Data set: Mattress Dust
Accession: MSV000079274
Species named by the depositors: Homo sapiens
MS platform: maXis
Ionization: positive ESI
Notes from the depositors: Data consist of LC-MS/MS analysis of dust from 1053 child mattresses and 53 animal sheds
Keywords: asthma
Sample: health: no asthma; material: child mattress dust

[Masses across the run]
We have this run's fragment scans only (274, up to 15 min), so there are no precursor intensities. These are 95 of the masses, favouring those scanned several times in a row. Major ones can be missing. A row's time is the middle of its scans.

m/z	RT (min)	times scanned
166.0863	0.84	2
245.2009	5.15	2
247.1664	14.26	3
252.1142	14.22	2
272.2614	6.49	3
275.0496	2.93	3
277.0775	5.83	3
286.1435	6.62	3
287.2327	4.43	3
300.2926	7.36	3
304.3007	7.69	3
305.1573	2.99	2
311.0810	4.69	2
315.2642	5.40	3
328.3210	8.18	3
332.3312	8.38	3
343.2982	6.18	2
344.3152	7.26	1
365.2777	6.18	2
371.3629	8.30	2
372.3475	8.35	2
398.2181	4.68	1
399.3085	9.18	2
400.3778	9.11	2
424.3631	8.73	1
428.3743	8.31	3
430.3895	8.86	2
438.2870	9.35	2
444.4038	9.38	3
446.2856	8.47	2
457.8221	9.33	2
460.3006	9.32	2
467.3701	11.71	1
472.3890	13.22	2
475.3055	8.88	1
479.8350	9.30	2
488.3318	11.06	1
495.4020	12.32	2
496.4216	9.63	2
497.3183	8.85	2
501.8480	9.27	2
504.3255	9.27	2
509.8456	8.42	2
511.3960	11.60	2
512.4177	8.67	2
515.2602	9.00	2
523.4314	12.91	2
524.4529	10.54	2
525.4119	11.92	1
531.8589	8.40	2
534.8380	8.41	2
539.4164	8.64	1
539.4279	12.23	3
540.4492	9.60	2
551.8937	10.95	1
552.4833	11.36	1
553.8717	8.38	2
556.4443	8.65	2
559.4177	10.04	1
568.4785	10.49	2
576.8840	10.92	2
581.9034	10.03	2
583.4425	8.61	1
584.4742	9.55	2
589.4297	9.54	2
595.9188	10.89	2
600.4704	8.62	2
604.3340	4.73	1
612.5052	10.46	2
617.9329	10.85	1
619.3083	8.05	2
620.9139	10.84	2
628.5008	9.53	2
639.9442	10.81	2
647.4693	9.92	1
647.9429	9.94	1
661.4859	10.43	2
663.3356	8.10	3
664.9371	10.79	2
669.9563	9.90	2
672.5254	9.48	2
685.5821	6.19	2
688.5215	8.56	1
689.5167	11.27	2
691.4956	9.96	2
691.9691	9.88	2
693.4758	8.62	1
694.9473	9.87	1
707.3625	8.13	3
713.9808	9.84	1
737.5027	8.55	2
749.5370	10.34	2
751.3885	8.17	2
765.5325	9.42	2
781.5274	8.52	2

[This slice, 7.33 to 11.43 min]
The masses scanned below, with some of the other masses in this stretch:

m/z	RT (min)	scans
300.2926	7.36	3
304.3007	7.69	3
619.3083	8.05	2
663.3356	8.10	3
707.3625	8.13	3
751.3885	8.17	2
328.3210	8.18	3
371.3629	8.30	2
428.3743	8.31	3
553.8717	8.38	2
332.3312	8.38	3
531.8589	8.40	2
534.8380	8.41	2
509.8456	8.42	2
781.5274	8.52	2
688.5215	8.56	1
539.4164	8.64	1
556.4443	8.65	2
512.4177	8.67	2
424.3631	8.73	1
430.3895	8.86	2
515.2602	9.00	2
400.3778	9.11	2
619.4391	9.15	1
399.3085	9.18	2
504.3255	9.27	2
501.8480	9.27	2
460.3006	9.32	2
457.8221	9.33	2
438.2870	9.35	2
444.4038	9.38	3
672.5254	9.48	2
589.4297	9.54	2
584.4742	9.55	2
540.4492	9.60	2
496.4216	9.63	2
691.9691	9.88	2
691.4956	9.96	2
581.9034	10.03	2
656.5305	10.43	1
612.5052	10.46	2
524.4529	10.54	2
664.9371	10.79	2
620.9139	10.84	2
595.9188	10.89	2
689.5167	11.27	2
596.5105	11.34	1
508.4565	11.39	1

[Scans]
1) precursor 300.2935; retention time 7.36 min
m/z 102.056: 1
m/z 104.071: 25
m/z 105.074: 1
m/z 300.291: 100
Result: Composition C18H38NO2+; not identified further.
Peak assignments: 300.291 = C18H38NO2+ precursor | 104.071 = C4H10NO2+ | 102.056 = C4H8NO2+

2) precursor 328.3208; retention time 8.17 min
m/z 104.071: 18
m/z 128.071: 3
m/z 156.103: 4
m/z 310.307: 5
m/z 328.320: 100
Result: Composition C20H42NO2+; not identified further.
Ranked candidates for C20H41NO2 [M+H]+: carboxymethyl-hexadecyl-dimethylazanium, CCCCCCCCCCCCCCCC[N+](C)(C)CC(=O)[O-] (11%) | not listed (89%)
Peak assignments: 328.320 = C20H42NO2+ precursor | 310.307 = C20H40NO+ loss of H2O | 104.071 = C4H10NO2+

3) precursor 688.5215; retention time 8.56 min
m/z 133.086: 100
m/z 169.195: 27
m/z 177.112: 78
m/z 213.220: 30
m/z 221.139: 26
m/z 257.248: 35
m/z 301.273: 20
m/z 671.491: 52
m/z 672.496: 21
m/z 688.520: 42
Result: Composition C34H74NO12+; not identified further. Likely class: Organooxygen compounds.
Peak assignments: 688.520 = C34H74NO12+ precursor | 671.491 = C34H71O12+ loss of NH3 | 301.273 = C18H37O3+ | 257.248 = C16H33O2+ | 221.139 = C10H21O5+ | 213.220 = C14H29O+ | 169.195 = C12H25+

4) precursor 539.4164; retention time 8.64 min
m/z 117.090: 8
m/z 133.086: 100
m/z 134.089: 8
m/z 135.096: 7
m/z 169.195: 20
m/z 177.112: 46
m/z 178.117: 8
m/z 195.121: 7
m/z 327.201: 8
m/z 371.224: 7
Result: Ion C28H59O9+, likely [M+H]+ of C28H58O9; structure open. Likely class: Organooxygen compounds.
Ranked candidates for C28H58O9 [M+H]+: Octaethylene glycol monododecyl ether, CCCCCCCCCCCCOCCOCCOCCOCCOCCOCCOCCOCCO (51%) | CC(C)CC(C)CC(CC(C)C)OCCOCCOCCOCCOCCOCCOCCOCCO (5%) | not listed (44%)
Peak assignments: 371.224 = C16H35O9+ | 327.201 = C14H31O8+ | 195.121 = C8H19O5+ | 169.195 = C12H25+ | 117.090 = C6H13O2+

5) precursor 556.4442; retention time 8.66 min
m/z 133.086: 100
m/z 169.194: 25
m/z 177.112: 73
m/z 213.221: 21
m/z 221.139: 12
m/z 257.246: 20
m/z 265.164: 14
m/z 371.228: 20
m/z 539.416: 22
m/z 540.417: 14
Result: Appears at about the same time as scan 4, and the two masses fit one molecule, C28H58O9, as [M+H]+ there and [M+NH4]+ here. Tentatively Octaethylene glycol monododecyl ether, CCCCCCCCCCCCOCCOCCOCCOCCOCCOCCOCCOCCO or a related isomer (C28H58O9, [M+NH4]+).
Peak assignments: 540.417 = C27H58NO9+ loss of CH4 | 539.416 = C28H59O9+ loss of NH3 | 371.228 = C16H35O9+ | 265.164 = C12H25O6+ | 257.246 = C16H33O2+ | 221.139 = C10H21O5+ | 213.221 = C14H29O+ | 169.194 = C12H25+

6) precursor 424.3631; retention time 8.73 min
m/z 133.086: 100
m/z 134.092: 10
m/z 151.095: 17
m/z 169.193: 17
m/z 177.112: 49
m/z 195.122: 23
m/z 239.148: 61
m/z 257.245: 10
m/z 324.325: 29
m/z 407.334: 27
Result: Composition C22H50NO6+; not identified further. Likely class: Organooxygen compounds.
Peak assignments: 407.334 = C22H47O6+ loss of NH3 | 324.325 = C21H42NO+ | 239.148 = C10H23O6+ | 195.122 = C8H19O5+ | 169.193 = C12H25+ | 151.095 = C6H15O4+

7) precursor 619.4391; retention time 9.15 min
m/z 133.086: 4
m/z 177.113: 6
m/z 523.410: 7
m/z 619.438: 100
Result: Ion C31H64NaO10+, likely [M+Na]+ of C31H64O10; structure open. Likely class: Organooxygen compounds. Another ion of the same compound would help confirm this.

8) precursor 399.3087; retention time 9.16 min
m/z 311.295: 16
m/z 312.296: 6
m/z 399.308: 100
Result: Tentatively 2-[2-[2-(2-tridecan-7-yloxyethoxy)ethoxy]ethoxy]ethanol, CCCCCCC(CCCCCC)OCCOCCOCCOCCO or a related isomer (C21H44O5, [M+Na]+). Likely class: Organooxygen compounds. Another ion of the same compound would help confirm this.
Peak assignments: 399.308 = C21H44NaO5+ precursor | 311.295 = C20H39O2+

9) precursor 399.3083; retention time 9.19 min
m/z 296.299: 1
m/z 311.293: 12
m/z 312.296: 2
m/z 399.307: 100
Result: Tentatively 2-[2-[2-(2-tridecan-7-yloxyethoxy)ethoxy]ethoxy]ethanol, CCCCCCC(CCCCCC)OCCOCCOCCOCCO or a related isomer (C21H44O5, [M+Na]+). Likely class: Organooxygen compounds. Another ion of the same compound would help confirm this.
Peak assignments: 399.307 = C21H44NaO5+ precursor | 311.293 = C20H39O2+

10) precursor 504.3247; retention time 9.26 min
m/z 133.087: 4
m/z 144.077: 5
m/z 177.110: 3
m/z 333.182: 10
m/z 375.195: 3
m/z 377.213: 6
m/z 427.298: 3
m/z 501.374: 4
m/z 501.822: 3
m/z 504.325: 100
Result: Candidate ion formulas, none certain: C29H47NO4P+, score 0.59. The first would be C29H46NO4P as [M+H]+. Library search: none.

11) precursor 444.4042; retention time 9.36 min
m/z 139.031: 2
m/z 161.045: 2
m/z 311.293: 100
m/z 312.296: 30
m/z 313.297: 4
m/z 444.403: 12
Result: Tentative composition C26H54NO4+.
Ranked candidates for C26H54NO4 [M]+: CCCCCCCCCCCCCCCCCC(=O)OCC[N+](C)(C)CCOCCO (in silico) (11%) | not listed (89%)
Peak assignments: 444.403 = C26H54NO4+ precursor | 311.293 = C20H39O2+

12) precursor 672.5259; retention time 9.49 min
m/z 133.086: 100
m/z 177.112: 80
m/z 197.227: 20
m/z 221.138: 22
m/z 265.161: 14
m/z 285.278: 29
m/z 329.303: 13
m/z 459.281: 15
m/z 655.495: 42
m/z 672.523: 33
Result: Tentatively CCCCCCCCCCCCCCOCCOCCOCCOCCOCCOCCOCCOCCOCCOCCO or a related isomer (C34H70O11, [M+NH4]+). Likely class: Organooxygen compounds.
Peak assignments: 672.523 = C34H74NO11+ precursor | 655.495 = C34H71O11+ loss of NH3 | 459.281 = C20H43O11+ | 329.303 = C20H41O3+ | 285.278 = C18H37O2+ | 221.138 = C10H21O5+ | 197.227 = C14H29+

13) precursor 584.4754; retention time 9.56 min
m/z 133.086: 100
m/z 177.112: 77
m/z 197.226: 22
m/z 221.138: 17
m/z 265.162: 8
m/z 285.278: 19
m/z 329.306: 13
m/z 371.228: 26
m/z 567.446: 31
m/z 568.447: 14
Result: Tentatively CCCCCCCCCCCCCCOCCOCCOCCOCCOCCOCCOCCOCCO or a related isomer (C30H62O9, [M+NH4]+). Likely class: Organooxygen compounds.
Peak assignments: 567.446 = C30H63O9+ loss of NH3 | 371.228 = C16H35O9+ | 285.278 = C18H37O2+ | 265.162 = C12H25O6+ | 221.138 = C10H21O5+ | 197.226 = C14H29+

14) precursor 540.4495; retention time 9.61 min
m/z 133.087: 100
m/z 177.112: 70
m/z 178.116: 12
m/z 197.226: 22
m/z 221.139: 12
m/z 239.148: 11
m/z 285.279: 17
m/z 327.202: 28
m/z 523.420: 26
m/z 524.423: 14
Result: Ion C28H62NO8+, likely [M+NH4]+ of C28H58O8; structure open. A better scan would help confirm this.
Ranked candidates for C28H58O8 [M+NH4]+: CCCCCCCCCCCCCCOCCOCCOCCOCCOCCOCCOCCO (36%) | not listed (64%)
Peak assignments: 523.420 = C28H59O8+ loss of NH3 | 327.202 = C14H31O8+ | 285.279 = C18H37O2+ | 239.148 = C10H23O6+ | 197.226 = C14H29+

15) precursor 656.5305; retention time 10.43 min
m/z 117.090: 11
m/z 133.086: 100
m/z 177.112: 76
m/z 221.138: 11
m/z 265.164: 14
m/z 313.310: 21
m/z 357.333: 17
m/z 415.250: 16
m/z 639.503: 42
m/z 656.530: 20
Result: Ion C34H74NO10+, likely [M+NH4]+ of C34H70O10; structure open. Likely class: Organooxygen compounds.
Ranked candidates for C34H70O10 [M+NH4]+: CCCCCCCCCCCCCCCCOCCOCCOCCOCCOCCOCCOCCOCCOCCO (43%) | not listed (57%)
Peak assignments: 656.530 = C34H74NO10+ precursor | 639.503 = C34H71O10+ loss of NH3 | 415.250 = C18H39O10+ | 357.333 = C22H45O3+ | 313.310 = C20H41O2+ | 265.164 = C12H25O6+ | 117.090 = C6H13O2+

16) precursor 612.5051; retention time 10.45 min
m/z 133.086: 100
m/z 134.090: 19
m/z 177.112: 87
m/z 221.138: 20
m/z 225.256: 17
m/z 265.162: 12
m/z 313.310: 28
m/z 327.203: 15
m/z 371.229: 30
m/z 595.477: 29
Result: Ion C32H70NO9+, likely [M+NH4]+ of C32H66O9; structure open.
Ranked candidates for C32H66O9 [M+NH4]+: CCCCCCCCCCCCCCCCOCCOCCOCCOCCOCCOCCOCCOCCO (48%) | not listed (52%)
Peak assignments: 595.477 = C32H67O9+ loss of NH3 | 371.229 = C16H35O9+ | 327.203 = C14H31O8+ | 313.310 = C20H41O2+ | 265.162 = C12H25O6+ | 225.256 = C16H33+

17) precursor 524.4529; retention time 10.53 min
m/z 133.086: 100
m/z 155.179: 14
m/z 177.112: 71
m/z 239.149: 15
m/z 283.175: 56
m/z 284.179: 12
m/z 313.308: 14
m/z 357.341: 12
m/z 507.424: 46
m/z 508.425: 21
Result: Composition C28H62NO7+; not identified further. Likely class: Organooxygen compounds.
Peak assignments: 507.424 = C28H59O7+ loss of NH3 | 283.175 = C12H27O7+ | 239.149 = C10H23O6+ | 155.179 = C11H23+

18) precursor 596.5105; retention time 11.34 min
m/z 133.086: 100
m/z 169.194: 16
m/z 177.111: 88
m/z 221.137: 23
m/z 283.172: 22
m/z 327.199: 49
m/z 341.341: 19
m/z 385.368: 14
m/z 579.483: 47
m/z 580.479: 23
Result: Composition C32H70NO8+; not identified further. Likely class: Organooxygen compounds.
Peak assignments: 580.479 = C31H66NO8+ loss of CH4 | 579.483 = C32H67O8+ loss of NH3 | 169.194 = C12H25+

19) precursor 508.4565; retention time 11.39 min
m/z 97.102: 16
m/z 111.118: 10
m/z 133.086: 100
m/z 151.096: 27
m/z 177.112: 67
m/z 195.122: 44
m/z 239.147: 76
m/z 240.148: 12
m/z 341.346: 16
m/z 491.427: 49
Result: Ion C28H62NO6+, likely [M+NH4]+ of C28H58O6; structure open.
Ranked candidates for C28H58O6 [M+NH4]+: 2-[2-[2-[2-(2-octadecoxyethoxy)ethoxy]ethoxy]ethoxy]ethanol, CCCCCCCCCCCCCCCCCCOCCOCCOCCOCCOCCO (44%) | not listed (56%)
Peak assignments: 491.427 = C28H59O6+ loss of NH3 | 239.147 = C10H23O6+ | 195.122 = C8H19O5+ | 151.096 = C6H15O4+ | 111.118 = C8H15+ | 97.102 = C7H13+

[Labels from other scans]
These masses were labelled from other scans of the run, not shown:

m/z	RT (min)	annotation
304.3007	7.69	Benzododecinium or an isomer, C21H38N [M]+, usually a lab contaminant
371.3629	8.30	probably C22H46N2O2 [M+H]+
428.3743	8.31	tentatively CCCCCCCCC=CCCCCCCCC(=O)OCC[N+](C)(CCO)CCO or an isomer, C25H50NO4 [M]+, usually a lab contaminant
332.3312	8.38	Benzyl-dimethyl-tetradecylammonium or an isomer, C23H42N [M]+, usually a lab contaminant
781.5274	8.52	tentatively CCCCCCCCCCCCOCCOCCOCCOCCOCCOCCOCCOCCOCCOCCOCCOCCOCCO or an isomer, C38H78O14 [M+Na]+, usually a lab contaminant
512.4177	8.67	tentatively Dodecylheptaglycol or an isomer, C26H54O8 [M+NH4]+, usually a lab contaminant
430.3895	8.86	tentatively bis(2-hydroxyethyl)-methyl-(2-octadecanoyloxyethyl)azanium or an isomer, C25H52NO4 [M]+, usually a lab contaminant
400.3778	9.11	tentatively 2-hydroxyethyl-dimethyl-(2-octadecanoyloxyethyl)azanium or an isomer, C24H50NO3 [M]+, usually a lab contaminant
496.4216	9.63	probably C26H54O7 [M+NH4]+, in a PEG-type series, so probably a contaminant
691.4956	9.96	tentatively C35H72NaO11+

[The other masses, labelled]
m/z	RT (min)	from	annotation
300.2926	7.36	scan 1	C18H38NO2+
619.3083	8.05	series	likely an ethoxylated polymer, one of a series 44.026 Da apart in neutral mass
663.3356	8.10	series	likely an ethoxylated polymer, one of a series 44.026 Da apart in neutral mass
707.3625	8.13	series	likely an ethoxylated polymer, one of a series 44.026 Da apart in neutral mass
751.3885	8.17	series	likely an ethoxylated polymer, one of a series 44.026 Da apart in neutral mass
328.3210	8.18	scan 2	C20H42NO2+
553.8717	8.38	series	likely an ethoxylated polymer, one of a series 44.026 Da apart in neutral mass
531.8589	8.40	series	likely an ethoxylated polymer, one of a series 44.026 Da apart in neutral mass
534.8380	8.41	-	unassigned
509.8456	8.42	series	likely an ethoxylated polymer, one of a series 44.026 Da apart in neutral mass
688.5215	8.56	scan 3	C34H74NO12+
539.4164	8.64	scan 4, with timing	probably [M+H]+ of the molecule that gives 556.4443 (tentatively Octaethylene glycol monododecyl ether or an isomer), usually a lab contaminant
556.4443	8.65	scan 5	tentatively Octaethylene glycol monododecyl ether or an isomer, C28H58O9 [M+NH4]+, usually a lab contaminant
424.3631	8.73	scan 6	C22H50NO6+, in a PEG-type series, so probably a contaminant
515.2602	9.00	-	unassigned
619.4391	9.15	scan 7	probably C31H64O10 [M+Na]+
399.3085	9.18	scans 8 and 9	tentatively 2-[2-[2-(2-tridecan-7-yloxyethoxy)ethoxy]ethoxy]ethanol or an isomer, C21H44O5 [M+Na]+, usually a lab contaminant
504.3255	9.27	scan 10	unassigned
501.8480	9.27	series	likely an ethoxylated polymer, one of a series 44.026 Da apart in neutral mass
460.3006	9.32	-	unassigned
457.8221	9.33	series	likely an ethoxylated polymer, one of a series 44.026 Da apart in neutral mass
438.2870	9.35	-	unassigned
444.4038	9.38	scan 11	tentatively C26H54NO4+
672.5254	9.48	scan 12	tentatively CCCCCCCCCCCCCCOCCOCCOCCOCCOCCOCCOCCOCCOCCOCCO or an isomer, C34H70O11 [M+NH4]+, usually a lab contaminant
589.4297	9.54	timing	probably [M+Na]+ of the molecule that gives 584.4742 (tentatively CCCCCCCCCCCCCCOCCOCCOCCOCCOCCOCCOCCOCCO or an isomer), usually a lab contaminant
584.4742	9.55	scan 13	tentatively CCCCCCCCCCCCCCOCCOCCOCCOCCOCCOCCOCCOCCO or an isomer, C30H62O9 [M+NH4]+, usually a lab contaminant
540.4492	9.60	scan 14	probably C28H58O8 [M+NH4]+, in a PEG-type series, so probably a contaminant
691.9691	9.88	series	likely an ethoxylated polymer, one of a series 44.026 Da apart in neutral mass
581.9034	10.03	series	likely an ethoxylated polymer, one of a series 44.026 Da apart in neutral mass
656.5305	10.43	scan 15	probably C34H70O10 [M+NH4]+, in a PEG-type series, so probably a contaminant
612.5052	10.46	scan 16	probably C32H66O9 [M+NH4]+, in a PEG-type series, so probably a contaminant
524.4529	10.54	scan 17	C28H62NO7+, in a PEG-type series, so probably a contaminant
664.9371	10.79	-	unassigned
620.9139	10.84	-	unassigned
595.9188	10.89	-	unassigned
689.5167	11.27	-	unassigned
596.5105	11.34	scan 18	C32H70NO8+
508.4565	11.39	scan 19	probably C28H58O6 [M+NH4]+

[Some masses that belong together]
- At 8.65 min, 2 masses probably come from one molecule, tentatively Octaethylene glycol monododecyl ether or an isomer (C28H58O9), usually a lab contaminant: 556.4443 [M+NH4]+ and 539.4164 [M+H]+.
- At 9.55 min, 2 masses probably come from one molecule, tentatively CCCCCCCCCCCCCCOCCOCCOCCOCCOCCOCCOCCOCCO or an isomer (C30H62O9), usually a lab contaminant: 584.4742 [M+NH4]+ and 589.4297 [M+Na]+.